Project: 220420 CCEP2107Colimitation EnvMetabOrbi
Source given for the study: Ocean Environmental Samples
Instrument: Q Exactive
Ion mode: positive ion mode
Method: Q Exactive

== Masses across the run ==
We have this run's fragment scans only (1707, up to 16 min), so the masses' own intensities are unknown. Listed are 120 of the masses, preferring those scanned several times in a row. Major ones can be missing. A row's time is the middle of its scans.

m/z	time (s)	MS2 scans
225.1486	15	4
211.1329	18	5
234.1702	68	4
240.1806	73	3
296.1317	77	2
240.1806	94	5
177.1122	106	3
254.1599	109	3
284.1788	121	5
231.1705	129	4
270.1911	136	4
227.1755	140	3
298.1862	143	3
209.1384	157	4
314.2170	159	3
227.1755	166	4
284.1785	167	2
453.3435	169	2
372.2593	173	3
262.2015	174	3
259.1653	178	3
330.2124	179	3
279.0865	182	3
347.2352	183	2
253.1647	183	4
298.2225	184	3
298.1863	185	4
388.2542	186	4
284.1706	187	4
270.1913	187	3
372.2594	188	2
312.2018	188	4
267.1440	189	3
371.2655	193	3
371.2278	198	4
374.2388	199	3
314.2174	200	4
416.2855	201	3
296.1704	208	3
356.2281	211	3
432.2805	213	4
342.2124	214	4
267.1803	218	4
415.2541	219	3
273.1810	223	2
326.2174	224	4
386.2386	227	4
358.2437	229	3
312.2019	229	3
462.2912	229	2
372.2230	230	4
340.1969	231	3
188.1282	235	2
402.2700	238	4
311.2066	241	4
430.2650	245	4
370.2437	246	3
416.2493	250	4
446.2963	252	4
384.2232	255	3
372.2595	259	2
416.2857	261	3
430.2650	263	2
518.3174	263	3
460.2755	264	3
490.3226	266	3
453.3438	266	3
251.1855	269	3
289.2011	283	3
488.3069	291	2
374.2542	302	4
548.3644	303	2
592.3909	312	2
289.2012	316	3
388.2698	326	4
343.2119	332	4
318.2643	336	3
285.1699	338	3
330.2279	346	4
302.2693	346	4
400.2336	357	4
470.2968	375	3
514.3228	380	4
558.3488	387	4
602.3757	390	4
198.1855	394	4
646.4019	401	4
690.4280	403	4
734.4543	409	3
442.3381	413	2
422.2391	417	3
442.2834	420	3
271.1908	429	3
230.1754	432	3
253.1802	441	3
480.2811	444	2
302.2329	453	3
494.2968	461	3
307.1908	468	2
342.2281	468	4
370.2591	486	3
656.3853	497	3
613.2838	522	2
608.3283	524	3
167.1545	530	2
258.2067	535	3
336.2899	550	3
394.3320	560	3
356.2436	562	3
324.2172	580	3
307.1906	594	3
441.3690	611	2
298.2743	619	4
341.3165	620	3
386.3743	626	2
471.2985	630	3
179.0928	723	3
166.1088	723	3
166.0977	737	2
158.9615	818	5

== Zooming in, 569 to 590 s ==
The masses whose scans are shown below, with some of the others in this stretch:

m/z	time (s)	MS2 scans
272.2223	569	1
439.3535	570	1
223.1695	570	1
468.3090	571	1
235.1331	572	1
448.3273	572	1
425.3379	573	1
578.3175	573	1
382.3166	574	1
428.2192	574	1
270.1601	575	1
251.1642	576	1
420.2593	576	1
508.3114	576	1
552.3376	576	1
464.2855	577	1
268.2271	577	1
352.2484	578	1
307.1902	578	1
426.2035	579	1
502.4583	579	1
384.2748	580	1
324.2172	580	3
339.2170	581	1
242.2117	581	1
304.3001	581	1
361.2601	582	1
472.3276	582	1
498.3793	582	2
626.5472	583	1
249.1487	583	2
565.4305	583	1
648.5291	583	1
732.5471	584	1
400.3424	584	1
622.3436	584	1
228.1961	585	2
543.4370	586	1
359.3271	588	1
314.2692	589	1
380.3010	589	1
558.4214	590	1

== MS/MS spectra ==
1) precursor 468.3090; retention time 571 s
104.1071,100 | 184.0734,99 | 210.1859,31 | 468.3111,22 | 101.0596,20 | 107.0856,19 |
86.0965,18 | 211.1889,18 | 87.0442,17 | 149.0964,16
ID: Fragments are those of a lysophosphatidylcholine. Mass fits LPC 14:0, C22H46NO7P, as [M+H]+. Branching and the place of the chain on the backbone are not determined.
Peak formulas, by exact mass:
  m/z 86.0965 C5H12N+
  m/z 87.0442 C4H7O2+
  m/z 101.0596 C5H9O2+
  m/z 104.1071 C5H14NO+
  m/z 107.0856 C8H11+
  m/z 149.0964 C10H13O+
  m/z 184.0734 C5H15NO4P+
  m/z 210.1859 C13H24NO+
  m/z 468.3111 C22H47NO7P+ precursor

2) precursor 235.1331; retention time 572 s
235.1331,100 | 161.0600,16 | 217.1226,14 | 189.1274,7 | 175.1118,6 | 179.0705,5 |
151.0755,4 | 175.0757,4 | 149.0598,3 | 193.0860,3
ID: Composition C14H19O3+; not identified further.
Peak formulas, by exact mass:
  m/z 149.0598 C9H9O2+
  m/z 151.0755 C9H11O2+
  m/z 161.0600 C10H9O2+
  m/z 175.0757 C11H11O2+
  m/z 175.1118 C12H15O+
  m/z 179.0705 C10H11O3+
  m/z 189.1274 C13H17O+
  m/z 193.0860 C11H13O3+
  m/z 217.1226 C14H17O2+
  m/z 235.1331 C14H19O3+ precursor

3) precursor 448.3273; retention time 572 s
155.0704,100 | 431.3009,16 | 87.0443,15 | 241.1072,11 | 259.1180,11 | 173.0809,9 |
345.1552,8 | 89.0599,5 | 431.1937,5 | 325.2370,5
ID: Ion C23H46NO7+, likely [M+NH4]+ of C23H42O7; structure open.
Peak formulas, by exact mass:
  m/z 87.0443 C4H7O2+
  m/z 89.0599 C4H9O2+
  m/z 155.0704 C8H11O3+
  m/z 173.0809 C8H13O4+
  m/z 241.1072 C12H17O5+
  m/z 431.3009 C23H43O7+

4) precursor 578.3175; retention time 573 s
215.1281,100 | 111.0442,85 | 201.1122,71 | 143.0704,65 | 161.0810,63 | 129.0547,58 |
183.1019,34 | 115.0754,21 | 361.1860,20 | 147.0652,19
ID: Ion C27H48NO12+, likely [M+NH4]+ of C27H44O12; structure open.
Ranked candidates for C27H44O12 [M+NH4]+:
  COC(=O)CCCCC(=O)OCCCCOC(=O)CCCCC(=O)OCCCCOC(=O)CCCCC(=O)O (in silico), p=0.15
  other, p=0.85
Peak formulas, by exact mass:
  m/z 111.0442 C6H7O2+
  m/z 115.0754 C6H11O2+
  m/z 129.0547 C6H9O3+
  m/z 143.0704 C7H11O3+
  m/z 147.0652 C6H11O4+
  m/z 161.0810 C7H13O4+
  m/z 183.1019 C10H15O3+
  m/z 201.1122 C10H17O4+
  m/z 215.1281 C11H19O4+
  m/z 361.1860 C17H29O8+

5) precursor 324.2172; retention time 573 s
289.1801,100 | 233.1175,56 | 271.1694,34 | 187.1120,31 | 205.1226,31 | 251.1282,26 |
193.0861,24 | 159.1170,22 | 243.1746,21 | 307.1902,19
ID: Ion C18H30NO4+, likely [M+NH4]+ of C18H26O4; structure open.
Peak formulas, by exact mass:
  m/z 159.1170 C12H15+
  m/z 193.0861 C11H13O3+
  m/z 205.1226 C13H17O2+
  m/z 243.1746 C17H23O+
  m/z 251.1282 C14H19O4+
  m/z 271.1694 C18H23O2+
  m/z 289.1801 C18H25O3+
  m/z 307.1902 C18H27O4+

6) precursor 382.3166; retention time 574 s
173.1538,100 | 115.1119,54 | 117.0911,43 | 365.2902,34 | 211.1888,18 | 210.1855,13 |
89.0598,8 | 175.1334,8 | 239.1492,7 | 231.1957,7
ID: Ion C19H44NO6+, likely [M+NH4]+ of C19H40O6; structure open. Likely class: Organooxygen compounds.
Ranked candidates for C19H40O6 [M+NH4]+:
  5,8,11,14-tetramethyl-4,7,10,13,16-pentaoxaicosan-2-ol, CCCCOCC(C)OCC(C)OCC(C)OCC(C)OCC(C)O, p=0.47
  CCCCOC(C)COC(C)COC(C)COC(C)COC(C)CO, p=0.11
  CC(C)COC(C)COC(C)COC(C)COC(C)COC(C)CO, p=0.09
  other, p=0.33
Peak formulas, by exact mass:
  m/z 89.0598 C4H9O2+
  m/z 115.1119 C7H15O+
  m/z 117.0911 C6H13O2+
  m/z 173.1538 C10H21O2+
  m/z 175.1334 C9H19O3+
  m/z 210.1855 C13H24NO+
  m/z 239.1492 C10H23O6+
  m/z 365.2902 C19H41O6+

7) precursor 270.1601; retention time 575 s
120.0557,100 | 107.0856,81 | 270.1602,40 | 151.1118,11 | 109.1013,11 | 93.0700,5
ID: Ion C16H20N3O+, likely [M+H]+ of C16H19N3O; structure open.
Peak formulas, by exact mass:
  m/z 93.0700 C7H9+
  m/z 107.0856 C8H11+
  m/z 109.1013 C8H13+
  m/z 120.0557 C6H6N3+
  m/z 151.1118 C10H15O+
  m/z 270.1602 C16H20N3O+ precursor

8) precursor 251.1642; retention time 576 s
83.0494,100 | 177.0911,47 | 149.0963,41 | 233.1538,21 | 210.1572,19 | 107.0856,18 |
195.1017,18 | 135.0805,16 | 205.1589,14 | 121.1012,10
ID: Composition C15H23O3+; not identified further.
Peak formulas, by exact mass:
  m/z 83.0494 C5H7O+
  m/z 107.0856 C8H11+
  m/z 121.1012 C9H13+
  m/z 135.0805 C9H11O+
  m/z 149.0963 C10H13O+
  m/z 177.0911 C11H13O2+
  m/z 195.1017 C11H15O3+
  m/z 205.1589 C14H21O+
  m/z 233.1538 C15H21O2+

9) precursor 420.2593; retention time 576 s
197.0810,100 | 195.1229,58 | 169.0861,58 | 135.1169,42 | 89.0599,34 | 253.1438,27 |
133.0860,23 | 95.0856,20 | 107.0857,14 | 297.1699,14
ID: Best ion formula, uncertain: C20H38NO8+. This spectrum alone may not be enough to confirm it.
Peak formulas, by exact mass:
  m/z 89.0599 C4H9O2+
  m/z 95.0856 C7H11+
  m/z 107.0857 C8H11+
  m/z 135.1169 C10H15+
  m/z 169.0861 C9H13O3+
  m/z 195.1229 C8H19O5+
  m/z 197.0810 C10H13O4+

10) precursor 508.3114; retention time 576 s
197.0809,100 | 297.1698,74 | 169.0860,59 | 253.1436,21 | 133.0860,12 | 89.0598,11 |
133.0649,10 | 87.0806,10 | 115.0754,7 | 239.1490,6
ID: Ion C24H46NO10+, likely [M+NH4]+ of C24H42O10; structure open.
Peak formulas, by exact mass:
  m/z 87.0806 C5H11O+
  m/z 89.0598 C4H9O2+
  m/z 115.0754 C6H11O2+
  m/z 133.0649 C9H9O+
  m/z 169.0860 C9H13O3+
  m/z 197.0809 C10H13O4+
  m/z 239.1490 C10H23O6+
  m/z 253.1436 C14H21O4+

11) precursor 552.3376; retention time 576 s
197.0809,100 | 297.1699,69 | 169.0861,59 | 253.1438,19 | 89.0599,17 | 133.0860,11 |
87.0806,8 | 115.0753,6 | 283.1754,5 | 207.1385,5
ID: Best ion formula, uncertain: C26H50NO11+.
Peak formulas, by exact mass:
  m/z 87.0806 C5H11O+
  m/z 89.0599 C4H9O2+
  m/z 115.0753 C6H11O2+
  m/z 169.0861 C9H13O3+
  m/z 197.0809 C10H13O4+
  m/z 207.1385 C13H19O2+
  m/z 253.1438 C14H21O4+
  m/z 283.1754 C12H27O7+
  m/z 297.1699 C16H25O5+

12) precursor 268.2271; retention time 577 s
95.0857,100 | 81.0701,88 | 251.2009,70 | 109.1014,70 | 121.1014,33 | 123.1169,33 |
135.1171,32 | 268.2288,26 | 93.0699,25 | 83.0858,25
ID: Composition C16H30NO2+; not identified further.
Peak formulas, by exact mass:
  m/z 81.0701 C6H9+
  m/z 83.0858 C6H11+
  m/z 93.0699 C7H9+
  m/z 95.0857 C7H11+
  m/z 109.1014 C8H13+
  m/z 121.1014 C9H13+
  m/z 123.1169 C9H15+
  m/z 135.1171 C10H15+
  m/z 251.2009 C16H27O2+
  m/z 268.2288 C16H30NO2+ precursor

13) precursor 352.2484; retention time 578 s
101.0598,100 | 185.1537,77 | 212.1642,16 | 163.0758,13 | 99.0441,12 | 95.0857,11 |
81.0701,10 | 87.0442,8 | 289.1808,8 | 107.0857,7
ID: Composition C20H34NO4+; not identified further.
Peak formulas, by exact mass:
  m/z 81.0701 C6H9+
  m/z 87.0442 C4H7O2+
  m/z 95.0857 C7H11+
  m/z 99.0441 C5H7O2+
  m/z 101.0598 C5H9O2+
  m/z 107.0857 C8H11+
  m/z 163.0758 C10H11O2+
  m/z 185.1537 C11H21O2+
  m/z 212.1642 C12H22NO2+
  m/z 289.1808 C18H25O3+

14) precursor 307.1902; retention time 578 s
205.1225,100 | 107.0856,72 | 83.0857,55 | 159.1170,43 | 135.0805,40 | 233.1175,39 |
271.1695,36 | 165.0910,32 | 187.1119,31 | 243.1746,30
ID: Comes out with scan 5, and together they fit one molecule, C18H26O4, as [M+NH4]+ there and [M+H]+ here. That would make the ion C18H27O4+.
Peak formulas, by exact mass:
  m/z 83.0857 C6H11+
  m/z 107.0856 C8H11+
  m/z 135.0805 C9H11O+
  m/z 159.1170 C12H15+
  m/z 165.0910 C10H13O2+
  m/z 187.1119 C13H15O+
  m/z 205.1225 C13H17O2+
  m/z 233.1175 C14H17O3+
  m/z 243.1746 C17H23O+
  m/z 271.1695 C18H23O2+

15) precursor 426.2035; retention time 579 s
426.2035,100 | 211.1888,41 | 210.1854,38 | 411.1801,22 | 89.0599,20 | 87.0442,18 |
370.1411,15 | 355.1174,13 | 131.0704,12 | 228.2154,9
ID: Neutral losses: C4H8 to 370.1411. Small ions: 131.0704 C6H11O3+, 89.0599 C4H9O2+, 87.0442 C4H7O2+. Commonly read as 89.0599 (polyethylene glycol unit), though other structures fit. Formula: undetermined. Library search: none.

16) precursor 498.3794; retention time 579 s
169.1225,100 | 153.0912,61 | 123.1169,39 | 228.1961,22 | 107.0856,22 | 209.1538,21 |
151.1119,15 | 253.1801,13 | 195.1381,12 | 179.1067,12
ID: Composition C28H52NO6+; not identified further.
Peak formulas, by exact mass:
  m/z 107.0856 C8H11+
  m/z 123.1169 C9H15+
  m/z 151.1119 C10H15O+
  m/z 153.0912 C9H13O2+
  m/z 169.1225 C10H17O2+
  m/z 179.1067 C11H15O2+
  m/z 195.1381 C12H19O2+
  m/z 209.1538 C13H21O2+
  m/z 228.1961 C13H26NO2+
  m/z 253.1801 C15H25O3+

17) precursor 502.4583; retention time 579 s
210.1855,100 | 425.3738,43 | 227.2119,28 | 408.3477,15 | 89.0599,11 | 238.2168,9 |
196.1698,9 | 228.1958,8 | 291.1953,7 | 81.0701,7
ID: Small ions: 89.0599 C4H9O2+, 81.0701 C6H9+. Formula: undetermined. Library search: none.

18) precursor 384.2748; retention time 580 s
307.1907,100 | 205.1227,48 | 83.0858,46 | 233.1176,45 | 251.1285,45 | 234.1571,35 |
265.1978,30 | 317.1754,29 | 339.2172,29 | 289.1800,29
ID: Composition C21H38NO5+; not identified further.
Peak formulas, by exact mass:
  m/z 83.0858 C6H11+
  m/z 205.1227 C13H17O2+
  m/z 289.1800 C18H25O3+
  m/z 307.1907 C18H27O4+
  m/z 339.2172 C19H31O5+

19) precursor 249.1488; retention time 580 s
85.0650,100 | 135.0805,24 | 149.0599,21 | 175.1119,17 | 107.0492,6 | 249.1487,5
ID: Composition C15H21O3+; not identified further.
Peak formulas, by exact mass:
  m/z 85.0650 C5H9O+
  m/z 107.0492 C7H7O+
  m/z 135.0805 C9H11O+
  m/z 149.0599 C9H9O2+
  m/z 175.1119 C12H15O+
  m/z 249.1487 C15H21O3+ precursor

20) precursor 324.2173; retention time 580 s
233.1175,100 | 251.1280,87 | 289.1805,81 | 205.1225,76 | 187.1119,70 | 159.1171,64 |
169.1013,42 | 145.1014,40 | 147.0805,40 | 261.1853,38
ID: Ion C18H30NO4+, likely [M+NH4]+ of C18H26O4; structure open.
Peak formulas, by exact mass:
  m/z 145.1014 C11H13+
  m/z 147.0805 C10H11O+
  m/z 159.1171 C12H15+
  m/z 169.1013 C13H13+
  m/z 205.1225 C13H17O2+
  m/z 251.1280 C14H19O4+
  m/z 261.1853 C17H25O2+
  m/z 289.1805 C18H25O3+

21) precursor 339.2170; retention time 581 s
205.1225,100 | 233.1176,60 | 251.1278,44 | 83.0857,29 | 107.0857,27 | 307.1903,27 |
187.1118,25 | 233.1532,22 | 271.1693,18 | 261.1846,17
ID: Ion C19H31O5+, likely [M+H]+ of C19H30O5; structure open.
Peak formulas, by exact mass:
  m/z 83.0857 C6H11+
  m/z 107.0857 C8H11+
  m/z 205.1225 C13H17O2+
  m/z 233.1532 C15H21O2+
  m/z 251.1278 C14H19O4+
  m/z 261.1846 C17H25O2+
  m/z 271.1693 C18H23O2+
  m/z 307.1903 C18H27O4+

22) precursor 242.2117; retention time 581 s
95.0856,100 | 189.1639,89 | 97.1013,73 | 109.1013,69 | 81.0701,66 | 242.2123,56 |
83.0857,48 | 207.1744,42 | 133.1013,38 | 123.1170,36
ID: Composition C14H28NO2+; not identified further.
Peak formulas, by exact mass:
  m/z 81.0701 C6H9+
  m/z 83.0857 C6H11+
  m/z 95.0856 C7H11+
  m/z 97.1013 C7H13+
  m/z 109.1013 C8H13+
  m/z 123.1170 C9H15+
  m/z 189.1639 C14H21+
  m/z 207.1744 C14H23O+
  m/z 242.2123 C14H28NO2+ precursor

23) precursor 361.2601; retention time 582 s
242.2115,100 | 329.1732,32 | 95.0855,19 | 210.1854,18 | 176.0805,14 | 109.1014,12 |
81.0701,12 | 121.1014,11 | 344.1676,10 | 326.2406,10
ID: Best ion formula, uncertain: C19H37O6+. This scan alone may not settle the call.

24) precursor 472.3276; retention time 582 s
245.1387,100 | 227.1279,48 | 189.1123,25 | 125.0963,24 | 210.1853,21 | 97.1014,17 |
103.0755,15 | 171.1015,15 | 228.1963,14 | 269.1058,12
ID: Best ion formula, uncertain: C25H46NO7+.
Peak formulas, by exact mass:
  m/z 97.1014 C7H13+
  m/z 103.0755 C5H11O2+
  m/z 125.0963 C8H13O+
  m/z 171.1015 C9H15O3+
  m/z 189.1123 C9H17O4+
  m/z 210.1853 C13H24NO+
  m/z 227.1279 C12H19O4+
  m/z 228.1963 C13H26NO2+
  m/z 245.1387 C12H21O5+

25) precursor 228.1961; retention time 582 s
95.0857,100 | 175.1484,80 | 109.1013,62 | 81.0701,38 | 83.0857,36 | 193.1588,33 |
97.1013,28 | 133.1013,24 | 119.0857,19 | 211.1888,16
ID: Composition C13H26NO2+; not identified further.
Peak formulas, by exact mass:
  m/z 81.0701 C6H9+
  m/z 83.0857 C6H11+
  m/z 95.0857 C7H11+
  m/z 97.1013 C7H13+
  m/z 109.1013 C8H13+
  m/z 119.0857 C9H11+
  m/z 175.1484 C13H19+
  m/z 193.1588 C13H21O+

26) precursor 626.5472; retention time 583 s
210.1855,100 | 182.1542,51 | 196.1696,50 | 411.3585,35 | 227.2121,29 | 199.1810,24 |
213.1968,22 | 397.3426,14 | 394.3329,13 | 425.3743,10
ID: Ranked ion formulas (unconfirmed): C36H72N3O5+ 0.23. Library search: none.

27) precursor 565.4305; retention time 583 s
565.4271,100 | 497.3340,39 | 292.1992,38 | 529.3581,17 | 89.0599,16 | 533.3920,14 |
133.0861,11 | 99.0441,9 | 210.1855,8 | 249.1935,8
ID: Small ions: 99.0441 C5H7O2+, 89.0599 C4H9O2+. Commonly read as 89.0599 (polyethylene glycol unit), though other structures fit. Formula: undetermined. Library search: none.

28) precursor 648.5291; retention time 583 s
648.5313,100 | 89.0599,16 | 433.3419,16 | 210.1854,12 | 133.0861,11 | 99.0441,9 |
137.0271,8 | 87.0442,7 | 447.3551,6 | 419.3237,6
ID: Small ions: 99.0441 C5H7O2+, 89.0599 C4H9O2+, 87.0442 C4H7O2+. Commonly read as 89.0599 (polyethylene glycol unit), though other structures fit. Formula: undetermined. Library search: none.

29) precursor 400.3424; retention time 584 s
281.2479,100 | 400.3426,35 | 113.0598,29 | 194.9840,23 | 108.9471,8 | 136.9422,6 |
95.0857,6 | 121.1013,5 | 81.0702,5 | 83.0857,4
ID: Composition C23H46NO4+; not identified further.
Peak formulas, by exact mass:
  m/z 81.0702 C6H9+
  m/z 83.0857 C6H11+
  m/z 95.0857 C7H11+
  m/z 113.0598 C6H9O2+
  m/z 121.1013 C9H13+
  m/z 281.2479 C18H33O2+
  m/z 400.3426 C23H46NO4+ precursor

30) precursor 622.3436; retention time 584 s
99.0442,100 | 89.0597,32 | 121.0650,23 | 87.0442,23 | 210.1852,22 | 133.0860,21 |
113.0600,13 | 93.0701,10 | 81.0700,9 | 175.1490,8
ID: Best ion formula, uncertain: C29H52NO13+. This scan alone may not settle the call.
Peak formulas, by exact mass:
  m/z 81.0700 C6H9+
  m/z 87.0442 C4H7O2+
  m/z 89.0597 C4H9O2+
  m/z 93.0701 C7H9+
  m/z 99.0442 C5H7O2+
  m/z 113.0600 C6H9O2+
  m/z 121.0650 C8H9O+
  m/z 175.1490 C13H19+
  m/z 210.1852 C13H24NO+

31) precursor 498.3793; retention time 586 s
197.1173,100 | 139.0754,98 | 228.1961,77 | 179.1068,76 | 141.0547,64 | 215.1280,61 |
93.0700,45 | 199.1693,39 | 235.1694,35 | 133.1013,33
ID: Best ion formula, uncertain: C28H52NO6+.
Peak formulas, by exact mass:
  m/z 93.0700 C7H9+
  m/z 139.0754 C8H11O2+
  m/z 141.0547 C7H9O3+
  m/z 179.1068 C11H15O2+
  m/z 197.1173 C11H17O3+
  m/z 199.1693 C12H23O2+
  m/z 215.1280 C11H19O4+
  m/z 228.1961 C13H26NO2+
  m/z 235.1694 C15H23O2+

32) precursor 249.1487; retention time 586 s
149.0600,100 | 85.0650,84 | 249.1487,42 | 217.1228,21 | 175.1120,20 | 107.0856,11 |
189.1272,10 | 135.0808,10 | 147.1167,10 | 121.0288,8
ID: Composition C15H21O3+; not identified further.
Peak formulas, by exact mass:
  m/z 85.0650 C5H9O+
  m/z 107.0856 C8H11+
  m/z 121.0288 C7H5O2+
  m/z 135.0808 C9H11O+
  m/z 147.1167 C11H15+
  m/z 149.0600 C9H9O2+
  m/z 175.1120 C12H15O+
  m/z 189.1272 C13H17O+
  m/z 217.1228 C14H17O2+
  m/z 249.1487 C15H21O3+ precursor

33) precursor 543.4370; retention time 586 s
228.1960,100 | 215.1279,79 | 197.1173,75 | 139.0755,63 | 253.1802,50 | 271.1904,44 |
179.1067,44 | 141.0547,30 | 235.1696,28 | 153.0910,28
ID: Best ion formula, uncertain: C30H59N2O6+.
Peak formulas, by exact mass:
  m/z 139.0755 C8H11O2+
  m/z 141.0547 C7H9O3+
  m/z 153.0910 C9H13O2+
  m/z 179.1067 C11H15O2+
  m/z 197.1173 C11H17O3+
  m/z 215.1279 C11H19O4+
  m/z 228.1960 C13H26NO2+
  m/z 235.1696 C15H23O2+
  m/z 253.1802 C15H25O3+
  m/z 271.1904 C15H27O4+

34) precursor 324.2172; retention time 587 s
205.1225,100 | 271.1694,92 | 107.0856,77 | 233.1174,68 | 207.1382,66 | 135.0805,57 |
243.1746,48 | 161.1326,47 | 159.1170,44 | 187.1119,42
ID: Ion C18H30NO4+, likely [M+NH4]+ of C18H26O4; structure open.
Peak formulas, by exact mass:
  m/z 107.0856 C8H11+
  m/z 135.0805 C9H11O+
  m/z 159.1170 C12H15+
  m/z 161.1326 C12H17+
  m/z 205.1225 C13H17O2+
  m/z 207.1382 C13H19O2+
  m/z 243.1746 C17H23O+
  m/z 271.1694 C18H23O2+

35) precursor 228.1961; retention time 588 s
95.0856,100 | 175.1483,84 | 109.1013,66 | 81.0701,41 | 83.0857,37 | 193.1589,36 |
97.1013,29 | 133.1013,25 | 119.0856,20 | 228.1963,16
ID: Composition C13H26NO2+; not identified further.
Peak formulas, by exact mass:
  m/z 81.0701 C6H9+
  m/z 83.0857 C6H11+
  m/z 95.0856 C7H11+
  m/z 97.1013 C7H13+
  m/z 109.1013 C8H13+
  m/z 119.0856 C9H11+
  m/z 175.1483 C13H19+
  m/z 193.1589 C13H21O+
  m/z 228.1963 C13H26NO2+ precursor

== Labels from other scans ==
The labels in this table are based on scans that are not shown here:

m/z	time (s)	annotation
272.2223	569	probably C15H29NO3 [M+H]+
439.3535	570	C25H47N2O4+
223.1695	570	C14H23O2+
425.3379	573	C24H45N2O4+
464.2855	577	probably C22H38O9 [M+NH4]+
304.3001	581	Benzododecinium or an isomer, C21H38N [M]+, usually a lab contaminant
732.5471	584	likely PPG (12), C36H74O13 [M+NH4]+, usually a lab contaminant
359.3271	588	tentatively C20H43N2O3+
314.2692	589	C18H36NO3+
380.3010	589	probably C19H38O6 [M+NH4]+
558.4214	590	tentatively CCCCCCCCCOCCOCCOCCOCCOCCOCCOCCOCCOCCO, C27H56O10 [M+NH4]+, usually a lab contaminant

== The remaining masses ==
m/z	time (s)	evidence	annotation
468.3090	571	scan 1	LPC 14:0, C22H46NO7P [M+H]+
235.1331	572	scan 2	C14H19O3+
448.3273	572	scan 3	probably C23H42O7 [M+NH4]+
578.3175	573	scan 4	probably C27H44O12 [M+NH4]+
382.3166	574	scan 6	probably C19H40O6 [M+NH4]+, in a PEG-type series, so probably a contaminant
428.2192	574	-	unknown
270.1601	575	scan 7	probably C16H19N3O [M+H]+
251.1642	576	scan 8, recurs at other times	C15H23O3+ (perhaps background, or a peak's tail)
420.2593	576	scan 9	tentatively C20H38NO8+
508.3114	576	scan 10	probably C24H42O10 [M+NH4]+
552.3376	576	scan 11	tentatively C26H50NO11+
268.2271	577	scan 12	C16H30NO2+
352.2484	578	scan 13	C20H34NO4+
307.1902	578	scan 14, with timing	probably [M+H]+ of the molecule that gives 324.2172 (C18H26O4)
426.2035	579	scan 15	unknown
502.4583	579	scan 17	unknown
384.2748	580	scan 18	C21H38NO5+
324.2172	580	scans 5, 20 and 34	probably C18H26O4 [M+NH4]+
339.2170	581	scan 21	probably C19H30O5 [M+H]+
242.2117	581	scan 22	C14H28NO2+
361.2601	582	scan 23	tentatively C19H37O6+
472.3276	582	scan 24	tentatively C25H46NO7+
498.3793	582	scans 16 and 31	C28H52NO6+
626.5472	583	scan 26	unknown
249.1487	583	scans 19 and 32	C15H21O3+
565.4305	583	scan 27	unknown
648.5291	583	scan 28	unknown
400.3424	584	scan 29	C23H46NO4+
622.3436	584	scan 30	tentatively C29H52NO13+
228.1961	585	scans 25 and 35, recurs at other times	C13H26NO2+ (perhaps background, or a peak's tail)
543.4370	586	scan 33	tentatively C30H59N2O6+

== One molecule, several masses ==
- At 580 s, 2 masses probably come from one molecule, C18H26O4: 324.2172 [M+NH4]+ and 307.1902 [M+H]+.